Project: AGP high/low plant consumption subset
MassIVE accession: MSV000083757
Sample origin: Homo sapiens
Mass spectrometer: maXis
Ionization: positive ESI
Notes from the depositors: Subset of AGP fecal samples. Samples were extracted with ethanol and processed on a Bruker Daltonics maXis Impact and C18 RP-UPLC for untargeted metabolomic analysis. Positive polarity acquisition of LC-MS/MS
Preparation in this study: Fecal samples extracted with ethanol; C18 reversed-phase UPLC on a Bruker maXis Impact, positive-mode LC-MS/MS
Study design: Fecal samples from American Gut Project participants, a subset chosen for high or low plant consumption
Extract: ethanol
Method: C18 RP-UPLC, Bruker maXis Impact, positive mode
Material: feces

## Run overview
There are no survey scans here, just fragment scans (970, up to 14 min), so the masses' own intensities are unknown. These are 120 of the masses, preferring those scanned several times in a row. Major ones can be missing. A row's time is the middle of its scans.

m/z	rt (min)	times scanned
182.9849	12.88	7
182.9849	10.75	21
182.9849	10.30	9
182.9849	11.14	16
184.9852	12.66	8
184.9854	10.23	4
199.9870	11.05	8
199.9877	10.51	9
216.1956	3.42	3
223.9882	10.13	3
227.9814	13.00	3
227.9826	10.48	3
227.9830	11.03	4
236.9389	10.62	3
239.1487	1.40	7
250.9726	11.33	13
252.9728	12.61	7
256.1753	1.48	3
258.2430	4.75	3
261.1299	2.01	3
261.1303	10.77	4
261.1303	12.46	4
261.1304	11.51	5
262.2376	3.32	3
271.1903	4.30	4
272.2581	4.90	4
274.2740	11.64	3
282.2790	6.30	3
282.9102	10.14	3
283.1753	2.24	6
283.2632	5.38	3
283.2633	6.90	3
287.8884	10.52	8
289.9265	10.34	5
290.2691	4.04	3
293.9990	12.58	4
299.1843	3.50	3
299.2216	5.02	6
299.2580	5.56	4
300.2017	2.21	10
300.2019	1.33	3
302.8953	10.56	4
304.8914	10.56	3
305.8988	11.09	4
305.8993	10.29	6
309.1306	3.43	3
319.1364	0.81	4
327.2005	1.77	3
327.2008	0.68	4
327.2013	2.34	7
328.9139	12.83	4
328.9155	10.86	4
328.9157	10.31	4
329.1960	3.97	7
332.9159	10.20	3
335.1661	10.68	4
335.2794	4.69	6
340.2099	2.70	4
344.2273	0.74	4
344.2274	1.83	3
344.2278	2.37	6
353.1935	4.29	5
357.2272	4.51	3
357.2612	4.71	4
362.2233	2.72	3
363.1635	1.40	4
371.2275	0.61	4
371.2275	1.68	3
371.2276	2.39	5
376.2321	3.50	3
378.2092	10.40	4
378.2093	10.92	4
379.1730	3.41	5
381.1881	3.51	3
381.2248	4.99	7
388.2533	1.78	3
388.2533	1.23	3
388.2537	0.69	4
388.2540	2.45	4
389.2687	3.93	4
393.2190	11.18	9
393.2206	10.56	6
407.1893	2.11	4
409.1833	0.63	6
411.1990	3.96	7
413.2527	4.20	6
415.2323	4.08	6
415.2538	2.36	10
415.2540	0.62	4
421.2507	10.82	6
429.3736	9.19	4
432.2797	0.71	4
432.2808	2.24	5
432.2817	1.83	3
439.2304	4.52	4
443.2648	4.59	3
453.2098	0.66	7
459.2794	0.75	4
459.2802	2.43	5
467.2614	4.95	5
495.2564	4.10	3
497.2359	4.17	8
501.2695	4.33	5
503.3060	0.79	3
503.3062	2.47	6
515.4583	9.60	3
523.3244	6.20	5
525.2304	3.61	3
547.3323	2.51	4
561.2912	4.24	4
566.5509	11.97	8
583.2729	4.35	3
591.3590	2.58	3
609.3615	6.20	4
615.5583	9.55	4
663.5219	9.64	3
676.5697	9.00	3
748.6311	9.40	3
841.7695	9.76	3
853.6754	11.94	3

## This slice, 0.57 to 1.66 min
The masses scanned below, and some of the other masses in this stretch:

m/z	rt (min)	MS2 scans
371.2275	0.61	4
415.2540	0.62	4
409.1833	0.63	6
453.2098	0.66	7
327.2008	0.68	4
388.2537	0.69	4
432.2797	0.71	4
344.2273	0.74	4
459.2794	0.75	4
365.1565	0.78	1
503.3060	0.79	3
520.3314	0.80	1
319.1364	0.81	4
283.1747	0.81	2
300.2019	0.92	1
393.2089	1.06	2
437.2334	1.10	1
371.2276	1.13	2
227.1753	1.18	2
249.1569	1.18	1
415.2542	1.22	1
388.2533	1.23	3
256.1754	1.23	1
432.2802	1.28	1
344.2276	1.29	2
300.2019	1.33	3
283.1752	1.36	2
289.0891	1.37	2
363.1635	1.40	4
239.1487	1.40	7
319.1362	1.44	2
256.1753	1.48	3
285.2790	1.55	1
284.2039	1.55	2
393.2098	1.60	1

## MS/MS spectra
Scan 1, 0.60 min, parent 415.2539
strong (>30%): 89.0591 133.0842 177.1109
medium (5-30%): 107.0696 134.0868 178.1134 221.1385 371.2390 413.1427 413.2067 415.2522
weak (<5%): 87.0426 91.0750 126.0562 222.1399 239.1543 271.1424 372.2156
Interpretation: [M+H]+ of C18H38O10, probably Nonaethylene glycol, OCCOCCOCCOCCOCCOCCOCCOCCOCCO. A better scan would help confirm this.
Peak formulas, by exact mass:
- 89.0591 = C4H9O2+ from *CCOCCO
- 107.0696 = C4H11O3+ from *OCCOCCO
- 133.0842 = C6H13O3+ from *CCOCCOCCO
- 177.1109 = C8H17O4+ from *CCOCCOCCOCCO
- 415.2522 = C18H39O10+ (precursor)
Possible structures for C18H38O10 [M+H]+ (probability):
- Nonaethylene glycol, OCCOCCOCCOCCOCCOCCOCCOCCOCCO: 76%
- COCOCOCCCOCOCCCOCOCCCOCCOCCO: 4%
- OCCOCCOCCOCCOCCOCC(O)CCC(CO)(CO)CO: 3%
- none of these: 17%

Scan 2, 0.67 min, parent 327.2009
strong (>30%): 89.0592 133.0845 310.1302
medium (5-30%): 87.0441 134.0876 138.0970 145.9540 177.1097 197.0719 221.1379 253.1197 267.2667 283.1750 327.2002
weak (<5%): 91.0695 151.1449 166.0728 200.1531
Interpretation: [M+H]+ of C14H30O8, probably heptaethylene glycol, OCCOCCOCCOCCOCCOCCOCCO. Class: Organooxygen compounds.
Peak formulas, by exact mass:
- 87.0441 = C4H7O2+
- 89.0592 = C4H9O2+ from *CCOCCO
- 133.0845 = C6H13O3+ from *CCOCCOCCO
- 221.1379 = C10H21O5+ from *CCOCCOCCOCCOCCO
- 283.1750 = C12H27O7+ (C2H4O lost)
- 327.2002 = C14H31O8+ (precursor)
Possible structures for C14H30O8 [M+H]+ (probability):
- heptaethylene glycol, OCCOCCOCCOCCOCCOCCOCCO: 76%
- none of these: 24%

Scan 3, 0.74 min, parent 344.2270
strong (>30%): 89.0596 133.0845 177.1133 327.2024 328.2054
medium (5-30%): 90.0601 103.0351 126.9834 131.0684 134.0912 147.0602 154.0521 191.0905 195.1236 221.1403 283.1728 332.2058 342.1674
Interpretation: Elutes with scan 2, and the two masses fit one molecule, C14H30O8, as [M+H]+ there and [M+NH4]+ here. So this ion is probably C14H34NO8+.
Peak formulas, by exact mass:
- 89.0596 = C4H9O2+
- 133.0845 = C6H13O3+
- 177.1133 = C11H15NO+•
- 195.1236 = C11H17NO2+•
- 283.1728 = C12H27O7+ (C2H7NO lost)

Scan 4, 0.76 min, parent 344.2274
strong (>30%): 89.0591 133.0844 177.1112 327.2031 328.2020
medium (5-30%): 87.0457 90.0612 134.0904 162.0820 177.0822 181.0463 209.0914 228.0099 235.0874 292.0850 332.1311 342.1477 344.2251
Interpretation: Comes out with scan 2, and together they fit one molecule, C14H30O8, as [M+H]+ there and [M+NH4]+ here. Best structure, with high confidence: heptaethylene glycol, OCCOCCOCCOCCOCCOCCOCCO (C14H30O8, [M+NH4]+). A better scan would help confirm this.
Peak formulas, by exact mass:
- 89.0591 = C4H9O2+ from *CCOCCO
- 133.0844 = C6H13O3+ from *CCOCCOCCO
- 177.1112 = C8H17O4+ from *CCOCCOCCOCCO
- 344.2251 = C14H34NO8+ (precursor)
Possible structures for C14H30O8 [M+NH4]+ (probability):
- heptaethylene glycol, OCCOCCOCCOCCOCCOCCOCCO: 91%
- none of these: 9%

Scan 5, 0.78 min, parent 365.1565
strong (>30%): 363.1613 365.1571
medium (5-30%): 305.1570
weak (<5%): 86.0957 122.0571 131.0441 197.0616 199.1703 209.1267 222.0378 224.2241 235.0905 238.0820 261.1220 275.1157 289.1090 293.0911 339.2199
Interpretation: Tentative composition C14H30KO8+. Another ion of the same compound would help confirm this.

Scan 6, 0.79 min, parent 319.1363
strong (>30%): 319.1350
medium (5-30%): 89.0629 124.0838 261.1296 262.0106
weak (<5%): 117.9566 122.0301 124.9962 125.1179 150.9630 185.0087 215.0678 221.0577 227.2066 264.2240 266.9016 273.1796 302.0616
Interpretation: Tentative composition C12H24NaO8+.

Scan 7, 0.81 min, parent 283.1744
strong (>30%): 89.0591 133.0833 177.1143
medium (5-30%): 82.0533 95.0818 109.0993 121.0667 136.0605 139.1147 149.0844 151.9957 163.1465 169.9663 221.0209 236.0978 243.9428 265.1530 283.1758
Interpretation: [M+H]+ of C12H26O7; best candidate, uncertain: Hexaethylene glycol, OCCOCCOCCOCCOCCOCCO. Much of the strong signal is not assigned to this ion.

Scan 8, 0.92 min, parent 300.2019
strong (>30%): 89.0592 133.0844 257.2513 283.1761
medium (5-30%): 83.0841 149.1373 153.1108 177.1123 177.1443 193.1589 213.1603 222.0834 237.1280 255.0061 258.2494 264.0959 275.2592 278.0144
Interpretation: Fragments with one fitting formula: 89.0592 C4H9O2+. Commonly read as 89.0592 (polyethylene glycol unit), though other structures fit.

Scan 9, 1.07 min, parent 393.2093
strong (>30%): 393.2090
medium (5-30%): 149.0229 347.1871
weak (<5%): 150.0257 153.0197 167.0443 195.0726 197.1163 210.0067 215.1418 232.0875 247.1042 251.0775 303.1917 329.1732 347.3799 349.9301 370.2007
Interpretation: Tentative composition C16H34NaO9+. Another ion of the same compound would help confirm this.

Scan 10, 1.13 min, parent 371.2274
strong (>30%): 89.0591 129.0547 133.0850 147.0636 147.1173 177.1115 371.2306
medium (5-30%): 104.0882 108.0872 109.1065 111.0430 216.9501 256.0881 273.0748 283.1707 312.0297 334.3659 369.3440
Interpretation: Tentative composition C16H35O9+.

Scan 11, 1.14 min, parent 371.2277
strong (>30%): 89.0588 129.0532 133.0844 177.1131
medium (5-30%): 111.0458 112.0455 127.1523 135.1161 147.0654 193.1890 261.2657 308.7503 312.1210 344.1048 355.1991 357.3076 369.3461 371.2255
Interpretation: Tentative composition C16H35O9+.

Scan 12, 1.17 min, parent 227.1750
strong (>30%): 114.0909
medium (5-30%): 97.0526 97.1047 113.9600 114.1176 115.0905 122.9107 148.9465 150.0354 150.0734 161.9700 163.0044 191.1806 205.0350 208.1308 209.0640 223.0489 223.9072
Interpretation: Tentative composition C12H23N2O2+.
Peak formulas, by exact mass:
- 114.0909 = C6H12NO+

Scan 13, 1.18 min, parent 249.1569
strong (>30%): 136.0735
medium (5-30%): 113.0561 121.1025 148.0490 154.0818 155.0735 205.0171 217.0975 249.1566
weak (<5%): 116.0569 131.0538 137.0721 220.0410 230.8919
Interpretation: Tentative composition C12H22N2NaO2+. Another ion of the same compound would help confirm this.
Peak formulas, by exact mass:
- 113.0561 = C4H10NaO2+
- 136.0735 = C6H11NNaO+
- 249.1566 = C12H22N2NaO2+ (precursor)

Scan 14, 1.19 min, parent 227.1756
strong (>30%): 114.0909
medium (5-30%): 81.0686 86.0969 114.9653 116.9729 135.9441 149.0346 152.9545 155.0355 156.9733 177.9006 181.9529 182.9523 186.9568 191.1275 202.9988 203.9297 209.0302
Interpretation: Tentative composition C12H23N2O2+. Much of the strong signal is not assigned to this ion.

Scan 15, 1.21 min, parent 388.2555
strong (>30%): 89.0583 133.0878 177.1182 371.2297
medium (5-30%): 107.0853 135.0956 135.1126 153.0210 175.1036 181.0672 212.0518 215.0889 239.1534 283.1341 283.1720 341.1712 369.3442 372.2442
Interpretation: Tentative composition C16H38NO9+. A better scan would help confirm this.

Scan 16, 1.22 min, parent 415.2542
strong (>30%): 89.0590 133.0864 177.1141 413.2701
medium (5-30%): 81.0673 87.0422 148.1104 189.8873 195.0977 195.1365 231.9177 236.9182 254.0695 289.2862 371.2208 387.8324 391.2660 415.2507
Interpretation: Composition C18H39O10+; not identified further. Much of the strong signal is not assigned to this ion.

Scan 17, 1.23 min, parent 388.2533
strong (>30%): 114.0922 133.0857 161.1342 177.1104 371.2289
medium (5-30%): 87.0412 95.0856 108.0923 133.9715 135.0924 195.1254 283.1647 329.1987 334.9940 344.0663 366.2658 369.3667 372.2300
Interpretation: Tentative composition C16H38NO9+.

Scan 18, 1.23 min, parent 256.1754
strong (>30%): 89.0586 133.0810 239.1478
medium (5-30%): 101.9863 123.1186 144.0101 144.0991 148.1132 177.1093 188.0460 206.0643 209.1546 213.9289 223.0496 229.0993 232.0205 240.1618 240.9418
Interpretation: Tentative composition C10H26NO6+. Much of the strong signal is not assigned to this ion.

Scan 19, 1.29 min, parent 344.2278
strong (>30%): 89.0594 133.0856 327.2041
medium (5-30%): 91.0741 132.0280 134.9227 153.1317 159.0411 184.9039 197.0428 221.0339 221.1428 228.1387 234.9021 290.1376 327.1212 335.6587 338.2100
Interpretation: Best structure, with high confidence: heptaethylene glycol, OCCOCCOCCOCCOCCOCCOCCO (C14H30O8, [M+NH4]+).

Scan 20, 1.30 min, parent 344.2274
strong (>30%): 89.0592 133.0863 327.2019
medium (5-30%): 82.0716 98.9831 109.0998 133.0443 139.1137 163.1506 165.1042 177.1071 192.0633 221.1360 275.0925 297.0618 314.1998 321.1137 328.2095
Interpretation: Tentative composition C14H34NO8+.

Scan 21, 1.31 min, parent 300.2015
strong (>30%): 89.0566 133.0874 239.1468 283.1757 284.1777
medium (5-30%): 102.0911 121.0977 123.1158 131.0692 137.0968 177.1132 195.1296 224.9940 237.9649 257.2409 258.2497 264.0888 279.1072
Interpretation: Tentative composition C12H30NO7+. Another ion of the same compound would help confirm this.

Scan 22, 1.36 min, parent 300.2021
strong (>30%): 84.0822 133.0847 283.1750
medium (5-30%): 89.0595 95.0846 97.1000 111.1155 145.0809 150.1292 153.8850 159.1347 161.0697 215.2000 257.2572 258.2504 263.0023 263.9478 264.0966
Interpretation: Tentative composition C12H30NO7+. Another ion of the same compound would help confirm this.

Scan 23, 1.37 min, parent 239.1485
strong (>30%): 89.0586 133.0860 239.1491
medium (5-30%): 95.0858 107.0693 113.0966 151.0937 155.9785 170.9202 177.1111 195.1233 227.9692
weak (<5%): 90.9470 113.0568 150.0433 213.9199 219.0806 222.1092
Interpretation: [M+H]+ of C10H22O6, probably pentaethylene glycol, OCCOCCOCCOCCOCCO. Class: Organooxygen compounds. A better scan would help confirm this.
Peak formulas, by exact mass:
- 89.0586 = C4H9O2+ from *CCOCCO
- 95.0858 = C7H11+
- 107.0693 = C4H11O3+ from *OCCOCCO
- 133.0860 = C6H13O3+ from *CCOCCOCCO
- 177.1111 = C8H17O4+ from *CCOCCOCCOCCO
- 239.1491 = C10H23O6+ (precursor)
Possible structures for C10H22O6 [M+H]+ (probability):
- pentaethylene glycol, OCCOCCOCCOCCOCCO: 86%
- none of these: 14%

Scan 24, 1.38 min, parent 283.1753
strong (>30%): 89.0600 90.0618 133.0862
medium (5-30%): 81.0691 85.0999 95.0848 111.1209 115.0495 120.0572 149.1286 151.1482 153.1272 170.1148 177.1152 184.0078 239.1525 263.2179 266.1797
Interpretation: [M+H]+ of C12H26O7; best candidate, uncertain: Hexaethylene glycol, OCCOCCOCCOCCOCCOCCO. Class: Organooxygen compounds.
Peak formulas, by exact mass:
- 81.0691 = C6H9+
- 85.0999 = C6H13+
- 89.0600 = C4H9O2+
- 95.0848 = C7H11+
- 120.0572 = C8H8O+•
- 133.0862 = C6H13O3+
- 151.1482 = C11H19+
- 153.1272 = C10H17O+
Possible structures for C12H26O7 [M+H]+ (probability):
- Hexaethylene glycol, OCCOCCOCCOCCOCCOCCO: 58%
- none of these: 42%

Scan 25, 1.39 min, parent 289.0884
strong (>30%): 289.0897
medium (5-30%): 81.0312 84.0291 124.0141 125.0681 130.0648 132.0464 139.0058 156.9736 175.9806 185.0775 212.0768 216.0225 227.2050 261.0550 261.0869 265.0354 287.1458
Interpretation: Neutral losses: C2H4 to 261.0550.

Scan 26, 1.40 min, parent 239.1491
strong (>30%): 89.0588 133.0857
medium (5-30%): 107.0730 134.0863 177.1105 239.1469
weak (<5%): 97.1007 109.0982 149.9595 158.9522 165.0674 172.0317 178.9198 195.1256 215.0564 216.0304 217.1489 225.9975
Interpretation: [M+H]+ of C10H22O6, probably pentaethylene glycol, OCCOCCOCCOCCOCCO. Class: Organooxygen compounds. A better scan would help confirm this.
Peak formulas, by exact mass:
- 89.0588 = C4H9O2+ from *CCOCCO
- 133.0857 = C6H13O3+ from *CCOCCOCCO
- 177.1105 = C8H17O4+ from *CCOCCOCCOCCO
- 239.1469 = C10H23O6+ (precursor)
Possible structures for C10H22O6 [M+H]+ (probability):
- pentaethylene glycol, OCCOCCOCCOCCOCCO: 86%
- none of these: 14%

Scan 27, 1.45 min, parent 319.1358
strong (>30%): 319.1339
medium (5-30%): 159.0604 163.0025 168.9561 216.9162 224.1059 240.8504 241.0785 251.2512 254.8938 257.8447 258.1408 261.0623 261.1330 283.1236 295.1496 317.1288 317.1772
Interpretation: Unassigned.

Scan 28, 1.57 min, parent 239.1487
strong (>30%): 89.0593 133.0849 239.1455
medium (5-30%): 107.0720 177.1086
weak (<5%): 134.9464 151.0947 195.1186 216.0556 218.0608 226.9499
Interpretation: [M+H]+ of C10H22O6; best candidate, uncertain: pentaethylene glycol, OCCOCCOCCOCCOCCO. A better scan would help confirm this.
Peak formulas, by exact mass:
- 89.0593 = C4H9O2+
- 133.0849 = C6H13O3+
- 239.1455 = C10H23O6+ (precursor)
Possible structures for C10H22O6 [M+H]+ (probability):
- pentaethylene glycol, OCCOCCOCCOCCOCCO: 63%
- none of these: 37%

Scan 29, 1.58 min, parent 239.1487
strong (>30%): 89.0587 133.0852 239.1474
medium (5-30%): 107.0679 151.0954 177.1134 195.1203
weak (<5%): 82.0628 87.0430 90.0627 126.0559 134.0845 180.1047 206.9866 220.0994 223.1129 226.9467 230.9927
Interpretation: [M+H]+ of C10H22O6; best candidate, uncertain: pentaethylene glycol, OCCOCCOCCOCCOCCO. A better scan would help confirm this.
Peak formulas, by exact mass:
- 89.0587 = C4H9O2+
- 133.0852 = C6H13O3+
- 151.0954 = C6H15O4+ (C4H8O2 lost)
- 239.1474 = C10H23O6+ (precursor)
Possible structures for C10H22O6 [M+H]+ (probability):
- pentaethylene glycol, OCCOCCOCCOCCOCCO: 63%
- none of these: 37%

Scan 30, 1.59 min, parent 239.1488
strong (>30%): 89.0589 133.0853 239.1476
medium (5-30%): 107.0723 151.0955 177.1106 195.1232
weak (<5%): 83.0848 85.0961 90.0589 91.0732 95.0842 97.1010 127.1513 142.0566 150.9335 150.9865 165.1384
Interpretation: [M+H]+ of C10H22O6, probably pentaethylene glycol, OCCOCCOCCOCCOCCO. Class: Organooxygen compounds.
Peak formulas, by exact mass:
- 89.0589 = C4H9O2+ from *CCOCCO
- 133.0853 = C6H13O3+ from *CCOCCOCCO
- 151.0955 = C6H15O4+ from *OCCOCCOCCO
- 177.1106 = C8H17O4+ from *CCOCCOCCOCCO
- 239.1476 = C10H23O6+ (precursor)
Possible structures for C10H22O6 [M+H]+ (probability):
- pentaethylene glycol, OCCOCCOCCOCCOCCO: 88%
- none of these: 12%

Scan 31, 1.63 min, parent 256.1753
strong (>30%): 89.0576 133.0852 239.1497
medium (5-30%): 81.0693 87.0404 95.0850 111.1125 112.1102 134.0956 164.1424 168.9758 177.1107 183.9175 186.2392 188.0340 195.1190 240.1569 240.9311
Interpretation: This mass peaks at the same time as that of scan 23, and together they fit one molecule, C10H22O6, as [M+H]+ there and [M+NH4]+ here. The ion is then C10H26NO6+.

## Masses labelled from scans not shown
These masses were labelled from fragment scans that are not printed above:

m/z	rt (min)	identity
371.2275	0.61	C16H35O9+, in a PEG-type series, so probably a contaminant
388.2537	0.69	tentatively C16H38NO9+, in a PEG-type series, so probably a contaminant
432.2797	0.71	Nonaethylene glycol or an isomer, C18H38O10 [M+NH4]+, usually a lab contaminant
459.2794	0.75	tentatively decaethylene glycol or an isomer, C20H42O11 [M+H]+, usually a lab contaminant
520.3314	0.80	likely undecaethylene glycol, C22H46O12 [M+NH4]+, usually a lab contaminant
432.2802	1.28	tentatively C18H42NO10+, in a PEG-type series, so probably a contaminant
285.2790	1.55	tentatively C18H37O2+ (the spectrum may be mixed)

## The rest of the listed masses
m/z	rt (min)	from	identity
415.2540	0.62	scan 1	likely Nonaethylene glycol, C18H38O10 [M+H]+, usually a lab contaminant
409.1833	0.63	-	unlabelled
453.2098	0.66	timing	probably [M+K]+ of the molecule that gives 415.2540 (likely Nonaethylene glycol), usually a lab contaminant
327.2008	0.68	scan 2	likely heptaethylene glycol, C14H30O8 [M+H]+, usually a lab contaminant
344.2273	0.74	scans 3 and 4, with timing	probably [M+NH4]+ of the molecule that gives 327.2008 (likely heptaethylene glycol), usually a lab contaminant
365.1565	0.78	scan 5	tentatively C14H30KO8+
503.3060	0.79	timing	probably [M+H]+ of the molecule that gives 520.3314 (likely undecaethylene glycol), usually a lab contaminant
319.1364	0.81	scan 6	tentatively C12H24NaO8+
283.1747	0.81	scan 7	tentatively Hexaethylene glycol, C12H26O7 [M+H]+ (the spectrum may be mixed), usually a lab contaminant
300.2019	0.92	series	probably an ethoxylated polymer, in a series 44.026 Da apart in neutral mass
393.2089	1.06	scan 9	tentatively C16H34NaO9+
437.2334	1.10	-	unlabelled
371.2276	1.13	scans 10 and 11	tentatively C16H35O9+, in a PEG-type series, so probably a contaminant
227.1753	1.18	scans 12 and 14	tentatively C12H23N2O2+
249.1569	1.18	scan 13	tentatively C12H22N2NaO2+
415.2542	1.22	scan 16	probably C18H39O10+ (the spectrum may be mixed), in a PEG-type series, so probably a contaminant
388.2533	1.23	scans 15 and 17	tentatively C16H38NO9+, in a PEG-type series, so probably a contaminant
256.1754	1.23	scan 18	tentatively C10H26NO6+ (the spectrum may be mixed), in a PEG-type series, so probably a contaminant
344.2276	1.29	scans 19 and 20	likely heptaethylene glycol, C14H30O8 [M+NH4]+, usually a lab contaminant
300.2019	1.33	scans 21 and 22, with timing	probably [M+NH4]+ of the molecule that gives 283.1752 (tentatively Hexaethylene glycol), usually a lab contaminant
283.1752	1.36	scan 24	tentatively Hexaethylene glycol, C12H26O7 [M+H]+, usually a lab contaminant
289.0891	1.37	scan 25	unlabelled
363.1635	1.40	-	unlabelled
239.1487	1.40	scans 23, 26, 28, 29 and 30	likely pentaethylene glycol, C10H22O6 [M+H]+, usually a lab contaminant
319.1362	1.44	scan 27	unlabelled
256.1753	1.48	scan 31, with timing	probably [M+NH4]+ of the molecule that gives 239.1487 (likely pentaethylene glycol), usually a lab contaminant
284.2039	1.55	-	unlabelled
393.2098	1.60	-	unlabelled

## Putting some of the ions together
- At 0.62 min, 2 masses probably come from one molecule, likely Nonaethylene glycol (C18H38O10), usually a lab contaminant: 415.2540 [M+H]+ and 453.2098 [M+K]+.
- At 0.68 min, 2 masses probably come from one molecule, likely heptaethylene glycol (C14H30O8), usually a lab contaminant: 327.2008 [M+H]+ and 344.2273 [M+NH4]+.
- At 0.80 min, 2 masses probably come from one molecule, likely undecaethylene glycol (C22H46O12), usually a lab contaminant: 520.3314 [M+NH4]+ and 503.3060 [M+H]+.
- At 1.36 min, 2 masses probably come from one molecule, tentatively Hexaethylene glycol (C12H26O7), usually a lab contaminant: 283.1752 [M+H]+ and 300.2019 [M+NH4]+.
- At 1.40 min, 2 masses probably come from one molecule, likely pentaethylene glycol (C10H22O6), usually a lab contaminant: 239.1487 [M+H]+ and 256.1753 [M+NH4]+.